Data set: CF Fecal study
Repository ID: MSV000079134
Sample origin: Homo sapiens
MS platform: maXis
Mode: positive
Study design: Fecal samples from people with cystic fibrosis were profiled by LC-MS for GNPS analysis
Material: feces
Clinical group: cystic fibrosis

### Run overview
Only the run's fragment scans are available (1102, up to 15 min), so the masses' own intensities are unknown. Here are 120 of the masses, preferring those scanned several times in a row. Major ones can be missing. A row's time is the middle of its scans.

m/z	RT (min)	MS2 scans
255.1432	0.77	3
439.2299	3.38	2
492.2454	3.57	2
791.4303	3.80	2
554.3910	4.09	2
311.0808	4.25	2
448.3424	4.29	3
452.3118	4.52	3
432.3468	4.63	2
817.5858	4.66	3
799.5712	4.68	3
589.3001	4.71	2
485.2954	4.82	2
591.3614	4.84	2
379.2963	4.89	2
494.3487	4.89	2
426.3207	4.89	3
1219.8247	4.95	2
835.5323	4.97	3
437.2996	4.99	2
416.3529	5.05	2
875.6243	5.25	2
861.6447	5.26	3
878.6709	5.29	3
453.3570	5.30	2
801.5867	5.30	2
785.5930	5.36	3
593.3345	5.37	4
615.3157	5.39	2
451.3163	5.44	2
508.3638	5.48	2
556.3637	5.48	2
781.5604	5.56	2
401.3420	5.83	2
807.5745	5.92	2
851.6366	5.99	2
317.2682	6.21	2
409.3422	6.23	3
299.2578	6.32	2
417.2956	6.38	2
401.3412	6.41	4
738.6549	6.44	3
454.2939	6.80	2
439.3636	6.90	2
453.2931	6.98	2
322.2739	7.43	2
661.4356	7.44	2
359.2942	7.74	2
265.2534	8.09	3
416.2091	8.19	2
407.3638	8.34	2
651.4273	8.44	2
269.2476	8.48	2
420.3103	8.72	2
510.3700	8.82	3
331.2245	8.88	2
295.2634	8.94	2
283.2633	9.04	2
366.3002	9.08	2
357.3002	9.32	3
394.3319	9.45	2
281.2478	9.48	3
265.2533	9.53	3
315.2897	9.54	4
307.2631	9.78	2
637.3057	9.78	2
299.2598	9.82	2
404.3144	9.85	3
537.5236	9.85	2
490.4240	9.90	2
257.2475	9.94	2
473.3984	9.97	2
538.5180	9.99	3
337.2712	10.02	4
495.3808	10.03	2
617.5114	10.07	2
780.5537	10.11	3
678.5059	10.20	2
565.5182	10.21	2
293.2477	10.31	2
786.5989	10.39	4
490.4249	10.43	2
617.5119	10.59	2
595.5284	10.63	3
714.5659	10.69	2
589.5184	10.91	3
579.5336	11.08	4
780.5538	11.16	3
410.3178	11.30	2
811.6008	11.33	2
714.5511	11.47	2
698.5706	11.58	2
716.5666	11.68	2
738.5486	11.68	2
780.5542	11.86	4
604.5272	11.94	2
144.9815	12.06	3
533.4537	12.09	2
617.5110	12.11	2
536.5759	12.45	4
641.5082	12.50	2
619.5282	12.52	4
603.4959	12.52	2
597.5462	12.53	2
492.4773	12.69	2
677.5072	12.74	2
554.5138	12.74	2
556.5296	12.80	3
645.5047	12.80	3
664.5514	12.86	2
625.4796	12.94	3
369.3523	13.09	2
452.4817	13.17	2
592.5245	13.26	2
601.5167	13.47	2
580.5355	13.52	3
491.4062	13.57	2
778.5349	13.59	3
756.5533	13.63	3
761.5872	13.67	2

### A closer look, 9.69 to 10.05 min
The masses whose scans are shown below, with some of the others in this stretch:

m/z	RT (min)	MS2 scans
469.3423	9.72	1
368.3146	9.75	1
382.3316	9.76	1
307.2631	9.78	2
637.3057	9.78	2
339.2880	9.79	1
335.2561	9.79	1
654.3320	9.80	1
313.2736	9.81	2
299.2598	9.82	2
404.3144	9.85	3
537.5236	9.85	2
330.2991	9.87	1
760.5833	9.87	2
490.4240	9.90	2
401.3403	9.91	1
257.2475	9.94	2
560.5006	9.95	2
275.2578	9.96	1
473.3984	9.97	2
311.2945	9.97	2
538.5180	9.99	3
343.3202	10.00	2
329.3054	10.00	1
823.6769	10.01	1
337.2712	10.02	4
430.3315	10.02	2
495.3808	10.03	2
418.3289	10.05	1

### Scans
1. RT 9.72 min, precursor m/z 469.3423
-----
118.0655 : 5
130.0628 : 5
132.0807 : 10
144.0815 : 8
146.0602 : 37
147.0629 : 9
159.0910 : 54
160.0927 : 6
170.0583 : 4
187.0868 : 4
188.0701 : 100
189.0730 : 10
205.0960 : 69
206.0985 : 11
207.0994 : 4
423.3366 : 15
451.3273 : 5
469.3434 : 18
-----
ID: Ion C29H45N2O3+, likely [M+H]+ of C29H44N2O3; structure open. Class: Carboxylic acids and derivatives.
Peaks: m/z 118.0655 C8H8N+; m/z 132.0807 C9H10N+; m/z 146.0602 C9H8NO+; m/z 159.0910 C10H11N2+; m/z 187.0868 C11H11N2O+; m/z 188.0701 C11H10NO2+; m/z 205.0960 C11H13N2O2+; m/z 423.3366 C28H43N2O+ (loss of CH2O2); m/z 469.3434 precursor

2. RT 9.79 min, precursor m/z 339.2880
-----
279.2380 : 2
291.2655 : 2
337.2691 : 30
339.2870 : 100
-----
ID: Ion formula probably C21H39O3+. This scan alone may not settle the call.

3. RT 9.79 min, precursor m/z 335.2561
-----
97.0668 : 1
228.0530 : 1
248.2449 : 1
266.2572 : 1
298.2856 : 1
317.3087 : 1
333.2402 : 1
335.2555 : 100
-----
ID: The ion is C19H36NaO3+. This ion alone may not settle the call.

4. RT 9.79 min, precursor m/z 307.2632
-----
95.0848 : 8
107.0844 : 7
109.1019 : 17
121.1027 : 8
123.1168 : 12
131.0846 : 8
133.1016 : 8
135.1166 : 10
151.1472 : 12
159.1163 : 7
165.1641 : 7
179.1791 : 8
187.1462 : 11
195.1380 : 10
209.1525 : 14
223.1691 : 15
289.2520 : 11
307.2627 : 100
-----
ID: Likely the lipid FA 20:3 (C20H34O2, [M+H]+).
Peaks: m/z 95.0848 C7H11+; m/z 107.0844 C8H11+; m/z 109.1019 C8H13+ (loss of C12H22O2); m/z 123.1168 C9H15+ (loss of C11H20O2); m/z 131.0846 C10H11+; m/z 133.1016 C10H13+ (loss of C10H22O2); m/z 135.1166 C10H15+ (loss of C10H20O2); m/z 151.1472 C11H19+ (loss of C9H16O2); m/z 159.1163 C12H15+; m/z 165.1641 C12H21+ (loss of C8H14O2); m/z 179.1791 C13H23+ (loss of C7H12O2); m/z 195.1380 C12H19O2+ (loss of C8H16); m/z 209.1525 C13H21O2+ (loss of C7H14); m/z 223.1691 C14H23O2+ (loss of C6H12); m/z 289.2520 C20H33O+ (loss of H2O); m/z 307.2627 precursor

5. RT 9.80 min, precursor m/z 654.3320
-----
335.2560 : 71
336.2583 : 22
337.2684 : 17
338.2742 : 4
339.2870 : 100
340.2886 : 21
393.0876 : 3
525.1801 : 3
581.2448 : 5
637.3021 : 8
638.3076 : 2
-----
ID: Ion formula probably C33H54NO8P2+. This ion alone may not settle the call.
Peaks: m/z 335.2560 C21H35O3+; m/z 339.2870 C21H39O3+; m/z 637.3021 C33H51O8P2+ (loss of NH3)

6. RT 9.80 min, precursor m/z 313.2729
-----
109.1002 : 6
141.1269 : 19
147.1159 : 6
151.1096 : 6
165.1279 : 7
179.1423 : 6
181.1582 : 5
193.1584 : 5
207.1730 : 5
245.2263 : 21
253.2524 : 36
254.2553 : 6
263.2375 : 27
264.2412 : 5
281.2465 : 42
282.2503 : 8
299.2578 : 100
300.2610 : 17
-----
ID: Ion C19H37O3+, likely [M+H]+ of C19H36O3; structure open. Class: Fatty Acyls.
Peaks: m/z 109.1002 C8H13+; m/z 141.1269 C9H17O+ (loss of C10H20O2); m/z 147.1159 C11H15+; m/z 165.1279 C11H17O+; m/z 181.1582 C12H21O+ (loss of C7H16O2); m/z 245.2263 C18H29+; m/z 253.2524 C17H33O+ (loss of C2H4O2); m/z 263.2375 C18H31O+; m/z 281.2465 C18H33O2+ (loss of CH4O); m/z 299.2578 C18H35O3+ (loss of CH2)
Chance of each structure for C19H36O3 [M+H]+: Methyl 10-oxooctadecanoate, CCCCCCCCC(=O)CCCCCCCCC(=O)OC, p=44%; none of these, p=56%

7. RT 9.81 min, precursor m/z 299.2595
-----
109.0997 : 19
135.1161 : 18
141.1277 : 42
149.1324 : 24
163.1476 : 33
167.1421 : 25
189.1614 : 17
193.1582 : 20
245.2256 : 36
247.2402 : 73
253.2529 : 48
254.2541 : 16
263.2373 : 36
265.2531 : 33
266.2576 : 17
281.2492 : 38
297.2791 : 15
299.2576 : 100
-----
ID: Ion formula probably C18H35O3+.
Peaks: m/z 135.1161 C10H15+; m/z 141.1277 C9H17O+ (loss of C9H18O2); m/z 149.1324 C11H17+; m/z 163.1476 C12H19+; m/z 167.1421 C11H19O+ (loss of C7H16O2); m/z 245.2256 C18H29+ (loss of 3 H2O); m/z 253.2529 C17H33O+ (loss of CH2O2); m/z 263.2373 C18H31O+ (loss of 2 H2O); m/z 299.2576 precursor

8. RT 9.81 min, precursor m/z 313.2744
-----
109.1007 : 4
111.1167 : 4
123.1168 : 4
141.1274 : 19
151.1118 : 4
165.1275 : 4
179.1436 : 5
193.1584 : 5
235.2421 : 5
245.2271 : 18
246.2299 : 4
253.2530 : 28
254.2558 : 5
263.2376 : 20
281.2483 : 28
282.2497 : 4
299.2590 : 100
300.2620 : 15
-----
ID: Ion C19H37O3+, likely [M+H]+ of C19H36O3; structure open. Class: Fatty Acyls.
Peaks: m/z 109.1007 C8H13+; m/z 123.1168 C9H15+ (loss of C10H22O3); m/z 141.1274 C9H17O+ (loss of C10H20O2); m/z 165.1275 C11H17O+; m/z 235.2421 C17H31+ (loss of C2H6O3); m/z 245.2271 C18H29+; m/z 253.2530 C17H33O+ (loss of C2H4O2); m/z 263.2376 C18H31O+; m/z 281.2483 C18H33O2+ (loss of CH4O); m/z 299.2590 C18H35O3+ (loss of CH2)
Chance of each structure for C19H36O3 [M+H]+: Methyl 10-oxooctadecanoate, CCCCCCCCC(=O)CCCCCCCCC(=O)OC, p=44%; none of these, p=56%

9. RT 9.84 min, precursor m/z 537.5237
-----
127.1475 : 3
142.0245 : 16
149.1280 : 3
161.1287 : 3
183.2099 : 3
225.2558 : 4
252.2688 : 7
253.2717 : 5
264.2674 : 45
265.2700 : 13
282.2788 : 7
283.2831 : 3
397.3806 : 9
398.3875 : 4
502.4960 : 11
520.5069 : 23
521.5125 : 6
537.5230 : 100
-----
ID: Small ions: 149.1280 C6H17N2O2+, 127.1475 C9H19+. No confident formula. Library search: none.

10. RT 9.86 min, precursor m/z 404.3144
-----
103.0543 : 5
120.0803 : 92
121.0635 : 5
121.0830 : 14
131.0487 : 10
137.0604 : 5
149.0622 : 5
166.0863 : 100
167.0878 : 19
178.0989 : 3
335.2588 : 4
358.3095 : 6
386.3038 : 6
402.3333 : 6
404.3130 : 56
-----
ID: [M+H]+ of C25H41NO3; probably Phe-C16:0, CCCCCCCCCCCCCCCC(=O)NC(Cc1ccccc1)C(=O)O or a near isomer. Class: Carboxylic acids and derivatives.
Peaks: m/z 103.0543 C8H7+; m/z 120.0803 C8H10N+; m/z 121.0635 C8H9O+; m/z 131.0487 C9H7O+; m/z 166.0863 C9H12NO2+; m/z 358.3095 C24H40NO+ (loss of CH2O2); m/z 386.3038 C25H40NO2+ (loss of H2O); m/z 404.3130 precursor

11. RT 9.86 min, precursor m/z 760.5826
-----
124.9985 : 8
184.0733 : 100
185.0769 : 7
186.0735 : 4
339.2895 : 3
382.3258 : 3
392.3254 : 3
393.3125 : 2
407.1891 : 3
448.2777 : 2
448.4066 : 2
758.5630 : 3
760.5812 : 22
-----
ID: Fragments are those of a phosphatidylcholine. Mass fits PC 34:1, C42H82NO8P, as [M+H]+.
Peaks: m/z 184.0733 C5H15NO4P+; m/z 760.5812 precursor

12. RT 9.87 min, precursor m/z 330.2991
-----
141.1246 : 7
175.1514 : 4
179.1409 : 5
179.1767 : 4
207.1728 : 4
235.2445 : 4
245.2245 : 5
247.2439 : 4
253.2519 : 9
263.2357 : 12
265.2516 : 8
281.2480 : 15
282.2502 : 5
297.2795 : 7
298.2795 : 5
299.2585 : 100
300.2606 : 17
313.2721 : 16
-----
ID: Comes out with scan 6, and together they fit one molecule, C19H36O3, as [M+H]+ there and [M+NH4]+ here. The ion is then C19H40NO3+.
Peaks: m/z 245.2245 C18H29+; m/z 253.2519 C17H33O+ (loss of C2H7NO2); m/z 263.2357 C18H31O+; m/z 265.2516 C18H33O+; m/z 281.2480 C18H33O2+; m/z 299.2585 C18H35O3+ (loss of CH5N); m/z 313.2721 C19H37O3+ (loss of NH3)
Chance of each structure for C19H36O3 [M+NH4]+: Methyl 10-oxooctadecanoate, CCCCCCCCC(=O)CCCCCCCCC(=O)OC, p=26%; Methyl 12-oxooctadecanoate, CCCCCCC(=O)CCCCCCCCCCC(=O)OC, p=5%; Methyl 9-oxooctadecanoate, CCCCCCCCCC(=O)CCCCCCCC(=O)OC, p=3%; none of these, p=66%

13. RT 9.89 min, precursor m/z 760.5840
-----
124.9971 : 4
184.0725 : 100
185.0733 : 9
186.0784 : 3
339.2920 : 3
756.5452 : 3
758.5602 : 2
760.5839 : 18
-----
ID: Fragments are those of a phosphatidylcholine. Mass fits PC 34:1, C42H82NO8P, as [M+H]+.
Peaks: m/z 184.0725 C5H15NO4P+; m/z 760.5839 precursor

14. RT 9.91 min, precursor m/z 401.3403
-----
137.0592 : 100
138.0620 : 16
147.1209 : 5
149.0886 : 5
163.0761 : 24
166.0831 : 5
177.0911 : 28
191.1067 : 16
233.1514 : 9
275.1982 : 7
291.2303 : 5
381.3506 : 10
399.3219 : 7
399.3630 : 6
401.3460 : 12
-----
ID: The ion is C27H45O2+. Class: Prenol lipids. This scan alone may not settle the call.
Peaks: m/z 137.0592 C8H9O2+; m/z 177.0911 C11H13O2+; m/z 191.1067 C12H15O2+; m/z 275.1982 C18H27O2+ (loss of C9H18); m/z 291.2303 C19H31O2+ (loss of C8H14)
Chance of each structure for C27H44O2 [M+H]+: CC(=CCCC1(C)CCc2cc(O)cc(C)c2O1)CCCC(C)CCCC(C)C, p=28%; none of these, p=72%

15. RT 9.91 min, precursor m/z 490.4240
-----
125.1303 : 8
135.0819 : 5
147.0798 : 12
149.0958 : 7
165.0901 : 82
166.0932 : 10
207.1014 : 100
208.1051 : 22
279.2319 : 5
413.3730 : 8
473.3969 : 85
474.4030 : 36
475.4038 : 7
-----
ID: [M+NH4]+ of C31H52O3; probably alpha-TOCHOPHERYL ACETATE, CC(=O)Oc1c(C)c(C)c2c(c1C)CCC(C)(CCCC(C)CCCC(C)CCCC(C)C)O2 or a near isomer. Class: Prenol lipids.
Peaks: m/z 147.0798 C10H11O+; m/z 149.0958 C10H13O+; m/z 165.0901 C10H13O2+; m/z 207.1014 C12H15O3+; m/z 279.2319 C18H31O2+; m/z 473.3969 C31H53O3+ (loss of NH3)

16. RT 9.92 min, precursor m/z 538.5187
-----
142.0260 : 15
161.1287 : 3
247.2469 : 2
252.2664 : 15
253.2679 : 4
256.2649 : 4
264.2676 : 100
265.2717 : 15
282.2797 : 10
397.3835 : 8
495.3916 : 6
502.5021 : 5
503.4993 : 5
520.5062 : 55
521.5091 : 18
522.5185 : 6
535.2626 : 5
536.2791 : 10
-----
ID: The fragments point to ceramide: Cer 18:1;O2/16:0, C34H67NO3, [M+H]+.
Peaks: m/z 264.2676 C18H34N+; m/z 282.2797 C18H36NO+; m/z 520.5062 C34H66NO2+ (loss of H2O)

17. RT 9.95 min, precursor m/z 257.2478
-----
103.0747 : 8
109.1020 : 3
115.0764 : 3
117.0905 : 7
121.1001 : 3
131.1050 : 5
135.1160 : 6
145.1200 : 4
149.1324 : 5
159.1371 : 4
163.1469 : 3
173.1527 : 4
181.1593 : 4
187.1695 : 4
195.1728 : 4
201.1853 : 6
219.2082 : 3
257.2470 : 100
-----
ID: Ion C16H33O2+, likely [M+H]+ of C16H32O2; structure open.

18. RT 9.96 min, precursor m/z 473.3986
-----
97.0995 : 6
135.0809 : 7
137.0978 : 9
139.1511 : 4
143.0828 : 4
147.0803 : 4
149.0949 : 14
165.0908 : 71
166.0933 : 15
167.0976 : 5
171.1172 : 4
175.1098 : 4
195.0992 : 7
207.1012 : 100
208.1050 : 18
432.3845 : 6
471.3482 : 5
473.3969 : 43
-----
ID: Elutes with scan 15, and together they fit one molecule, C31H52O3, as [M+NH4]+ there and [M+H]+ here. So this ion is probably C31H53O3+.
Peaks: m/z 135.0809 C9H11O+; m/z 147.0803 C10H11O+; m/z 149.0949 C10H13O+; m/z 165.0908 C10H13O2+; m/z 171.1172 C13H15+; m/z 207.1012 C12H15O3+; m/z 473.3969 precursor

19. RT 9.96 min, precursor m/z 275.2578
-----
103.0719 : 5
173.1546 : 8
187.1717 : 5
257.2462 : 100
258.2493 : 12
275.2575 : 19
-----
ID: Ion C16H35O3+, likely [M+H]+ of C16H34O3; structure open.
Peaks: m/z 257.2462 C16H33O2+ (loss of H2O); m/z 275.2575 precursor

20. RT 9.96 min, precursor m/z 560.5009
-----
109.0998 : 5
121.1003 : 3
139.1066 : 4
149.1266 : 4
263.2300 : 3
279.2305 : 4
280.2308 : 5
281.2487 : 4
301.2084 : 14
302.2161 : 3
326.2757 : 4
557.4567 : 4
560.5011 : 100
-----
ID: Comes out with scan 16, and the two masses fit one molecule, C34H67NO3, as [M+H]+ there and [M+Na]+ here. So this ion is probably C34H67NNaO3+.

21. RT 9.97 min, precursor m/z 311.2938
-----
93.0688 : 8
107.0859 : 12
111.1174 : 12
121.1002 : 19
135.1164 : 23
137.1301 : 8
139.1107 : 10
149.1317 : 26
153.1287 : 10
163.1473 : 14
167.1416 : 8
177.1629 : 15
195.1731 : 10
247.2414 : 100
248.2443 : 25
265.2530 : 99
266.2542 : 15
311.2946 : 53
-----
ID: A weak lead: FA 18:1 ethyl ester, C20H38O2, [M+H]+.
Peaks: m/z 93.0688 C7H9+; m/z 107.0859 C8H11+; m/z 111.1174 C8H15+; m/z 121.1002 C9H13+; m/z 135.1164 C10H15+; m/z 139.1107 C9H15O+ (loss of C11H24O); m/z 149.1317 C11H17+; m/z 163.1473 C12H19+; m/z 167.1416 C11H19O+ (loss of C9H20O); m/z 195.1731 C13H23O+ (loss of C7H16O); m/z 247.2414 C18H31+; m/z 265.2530 C18H33O+ (loss of C2H6O); m/z 311.2946 precursor

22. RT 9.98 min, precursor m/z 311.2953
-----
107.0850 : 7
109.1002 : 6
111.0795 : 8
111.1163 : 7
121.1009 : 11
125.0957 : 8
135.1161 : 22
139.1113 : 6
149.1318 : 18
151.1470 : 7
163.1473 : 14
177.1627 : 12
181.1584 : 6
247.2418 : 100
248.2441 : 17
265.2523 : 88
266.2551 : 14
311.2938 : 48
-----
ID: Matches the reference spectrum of FA 18:1 ethyl ester: C20H38O2, ion [M+H]+. (fatty acid ester).
Peaks: m/z 107.0850 C8H11+; m/z 109.1002 C8H13+; m/z 111.0795 C7H11O+; m/z 111.1163 C8H15+; m/z 121.1009 C9H13+; m/z 125.0957 C8H13O+ (loss of C12H26O); m/z 135.1161 C10H15+; m/z 139.1113 C9H15O+ (loss of C11H24O); m/z 149.1318 C11H17+; m/z 151.1470 C11H19+ (loss of C9H20O2); m/z 163.1473 C12H19+; m/z 181.1584 C12H21O+ (loss of C8H18O); m/z 247.2418 C18H31+; m/z 265.2523 C18H33O+ (loss of C2H6O); m/z 311.2938 precursor

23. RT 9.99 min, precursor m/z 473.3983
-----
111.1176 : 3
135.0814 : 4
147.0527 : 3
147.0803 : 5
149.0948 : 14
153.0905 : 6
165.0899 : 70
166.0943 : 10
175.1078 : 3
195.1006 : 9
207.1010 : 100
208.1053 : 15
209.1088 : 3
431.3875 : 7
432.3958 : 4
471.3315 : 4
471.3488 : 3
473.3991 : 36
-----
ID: Comes out with scan 15, and the two masses fit one molecule, C31H52O3, as [M+NH4]+ there and [M+H]+ here. Tentative: alpha-TOCHOPHERYL ACETATE (C31H52O3, [M+H]+), CC(=O)Oc1c(C)c(C)c2c(c1C)CCC(C)(CCCC(C)CCCC(C)CCCC(C)C)O2, or a close isomer. Chain isomers are possible. Compound class: Lipids and lipid-like molecules / Prenol lipids.
Peaks: m/z 147.0803 C10H11O+; m/z 149.0948 C10H13O+; m/z 153.0905 C9H13O2+; m/z 165.0899 C10H13O2+; m/z 207.1010 C12H15O3+; m/z 431.3875 C29H51O2+ (loss of C2H2O); m/z 473.3991 precursor

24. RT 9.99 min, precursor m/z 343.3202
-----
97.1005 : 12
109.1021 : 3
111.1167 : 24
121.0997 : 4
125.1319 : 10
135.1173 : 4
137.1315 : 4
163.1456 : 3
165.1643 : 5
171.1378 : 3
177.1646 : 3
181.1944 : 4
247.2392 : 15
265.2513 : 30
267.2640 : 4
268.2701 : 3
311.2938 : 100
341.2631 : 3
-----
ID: Ion C21H43O3+, likely [M+H]+ of C21H42O3; structure open.
Peaks: m/z 97.1005 C7H13+; m/z 111.1167 C8H15+; m/z 125.1319 C9H17+; m/z 135.1173 C10H15+; m/z 137.1315 C10H17+; m/z 165.1643 C12H21+; m/z 181.1944 C13H25+ (loss of C8H18O3); m/z 265.2513 C18H33O+; m/z 311.2938 C20H39O2+ (loss of CH4O)

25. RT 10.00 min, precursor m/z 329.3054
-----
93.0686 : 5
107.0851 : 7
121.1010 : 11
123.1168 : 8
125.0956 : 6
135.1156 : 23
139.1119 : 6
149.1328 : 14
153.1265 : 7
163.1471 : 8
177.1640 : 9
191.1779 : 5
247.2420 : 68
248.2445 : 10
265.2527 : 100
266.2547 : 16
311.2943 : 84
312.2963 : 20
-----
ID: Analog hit: Methyl 12-hydroxyoctadecanoate | CCCCCCC(O)CCCCCCCCCCC(=O)OC | [M+H]+ | delta +14.0157 | +CH2. Ion C20H41O3+, neutral C20H40O3. Suggests one more CH2 (methylated form or homolog). The formula is firmer than the structure.
Peaks: m/z 107.0851 C8H11+; m/z 121.1010 C9H13+; m/z 123.1168 C9H15+; m/z 125.0956 C8H13O+; m/z 135.1156 C10H15+; m/z 139.1119 C9H15O+; m/z 149.1328 C11H17+; m/z 153.1265 C10H17O+; m/z 163.1471 C12H19+; m/z 177.1640 C13H21+; m/z 247.2420 C18H31+; m/z 265.2527 C18H33O+; m/z 311.2943 C20H39O2+ (loss of H2O)

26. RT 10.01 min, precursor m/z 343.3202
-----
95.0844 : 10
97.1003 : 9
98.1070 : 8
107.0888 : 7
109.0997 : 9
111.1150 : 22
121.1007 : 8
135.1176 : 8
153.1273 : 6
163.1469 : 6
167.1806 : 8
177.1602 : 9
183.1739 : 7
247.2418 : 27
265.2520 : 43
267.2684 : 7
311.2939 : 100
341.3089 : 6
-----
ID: Ion C21H43O3+, likely [M+H]+ of C21H42O3; structure open.
Peaks: m/z 95.0844 C7H11+; m/z 97.1003 C7H13+; m/z 121.1007 C9H13+; m/z 153.1273 C10H17O+; m/z 163.1469 C12H19+; m/z 183.1739 C12H23O+ (loss of C9H20O2); m/z 247.2418 C18H31+; m/z 265.2520 C18H33O+; m/z 267.2684 C18H35O+ (loss of C3H8O2); m/z 311.2939 C20H39O2+ (loss of CH4O)

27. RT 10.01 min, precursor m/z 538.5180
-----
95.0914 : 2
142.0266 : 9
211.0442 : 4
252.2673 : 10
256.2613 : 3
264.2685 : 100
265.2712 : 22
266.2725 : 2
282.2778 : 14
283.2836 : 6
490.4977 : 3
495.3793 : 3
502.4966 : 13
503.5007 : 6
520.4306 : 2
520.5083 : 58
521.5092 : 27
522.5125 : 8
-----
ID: The fragments point to ceramide: Cer 18:1;O2/16:0, C34H67NO3, [M+H]+.
Peaks: m/z 252.2673 C17H34N+; m/z 264.2685 C18H34N+; m/z 282.2778 C18H36NO+; m/z 502.4966 C34H64NO+ (loss of 2 H2O); m/z 520.5083 C34H66NO2+ (loss of H2O)

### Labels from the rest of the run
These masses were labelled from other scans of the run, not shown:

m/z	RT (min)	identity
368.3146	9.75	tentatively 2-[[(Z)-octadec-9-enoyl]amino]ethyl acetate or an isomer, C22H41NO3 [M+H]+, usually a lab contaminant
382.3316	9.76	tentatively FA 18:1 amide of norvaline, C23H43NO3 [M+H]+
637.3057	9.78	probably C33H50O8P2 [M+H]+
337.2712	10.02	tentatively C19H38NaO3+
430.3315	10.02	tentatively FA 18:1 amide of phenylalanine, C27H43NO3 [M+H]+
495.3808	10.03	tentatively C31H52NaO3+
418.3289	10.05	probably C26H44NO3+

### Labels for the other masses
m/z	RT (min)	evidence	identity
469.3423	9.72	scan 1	probably C29H44N2O3 [M+H]+
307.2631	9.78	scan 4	likely FA 20:3, C20H34O2 [M+H]+
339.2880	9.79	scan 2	tentatively C21H39O3+
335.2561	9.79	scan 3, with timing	probably [M+Na]+ of the molecule that gives 313.2736 (C19H36O3)
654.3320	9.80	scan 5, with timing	probably [M+NH4]+ of the molecule that gives 637.3057 (C33H50O8P2)
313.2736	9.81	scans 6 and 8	probably C19H36O3 [M+H]+
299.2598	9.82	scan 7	tentatively C18H35O3+
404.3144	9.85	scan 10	likely Phe-C16:0 or an isomer, C25H41NO3 [M+H]+
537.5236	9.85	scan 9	unassigned
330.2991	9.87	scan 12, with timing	probably [M+NH4]+ of the molecule that gives 313.2736 (C19H36O3)
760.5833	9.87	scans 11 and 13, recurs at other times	PC 34:1, C42H82NO8P [M+H]+ (perhaps background, or a peak's tail)
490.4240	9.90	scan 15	likely alpha-TOCHOPHERYL ACETATE or an isomer, C31H52O3 [M+NH4]+
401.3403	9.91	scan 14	probably C27H45O2+
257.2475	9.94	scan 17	probably C16H32O2 [M+H]+
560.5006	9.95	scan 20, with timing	probably [M+Na]+ of the molecule that gives 538.5180 (Cer 18:1;O2/16:0)
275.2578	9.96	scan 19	probably C16H34O3 [M+H]+
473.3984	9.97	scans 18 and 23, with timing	probably [M+H]+ of the molecule that gives 490.4240 (likely alpha-TOCHOPHERYL ACETATE or an isomer)
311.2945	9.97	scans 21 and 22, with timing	putatively FA 18:1 ethyl ester, C20H38O2 [M+H]+, though it may just be [M+H-H2O]+ of the molecule that gives 329.3054 (C20H40O3)
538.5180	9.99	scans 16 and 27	Cer 18:1;O2/16:0, C34H67NO3 [M+H]+
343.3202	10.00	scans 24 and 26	probably C21H42O3 [M+H]+
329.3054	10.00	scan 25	probably C20H40O3 [M+H]+
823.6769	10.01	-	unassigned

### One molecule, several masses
- At 9.78 min, 2 masses probably come from one molecule, C33H50O8P2: 637.3057 [M+H]+ and 654.3320 [M+NH4]+.
- At 9.81 min, 3 masses probably come from one molecule, C19H36O3: 313.2736 [M+H]+, 335.2561 [M+Na]+ and 330.2991 [M+NH4]+.
- At 9.90 min, 2 masses probably come from one molecule, likely alpha-TOCHOPHERYL ACETATE or an isomer (C31H52O3): 490.4240 [M+NH4]+ and 473.3984 [M+H]+.
- At 9.99 min, 2 masses probably come from one molecule, Cer 18:1;O2/16:0 (C34H67NO3): 538.5180 [M+H]+ and 560.5006 [M+Na]+.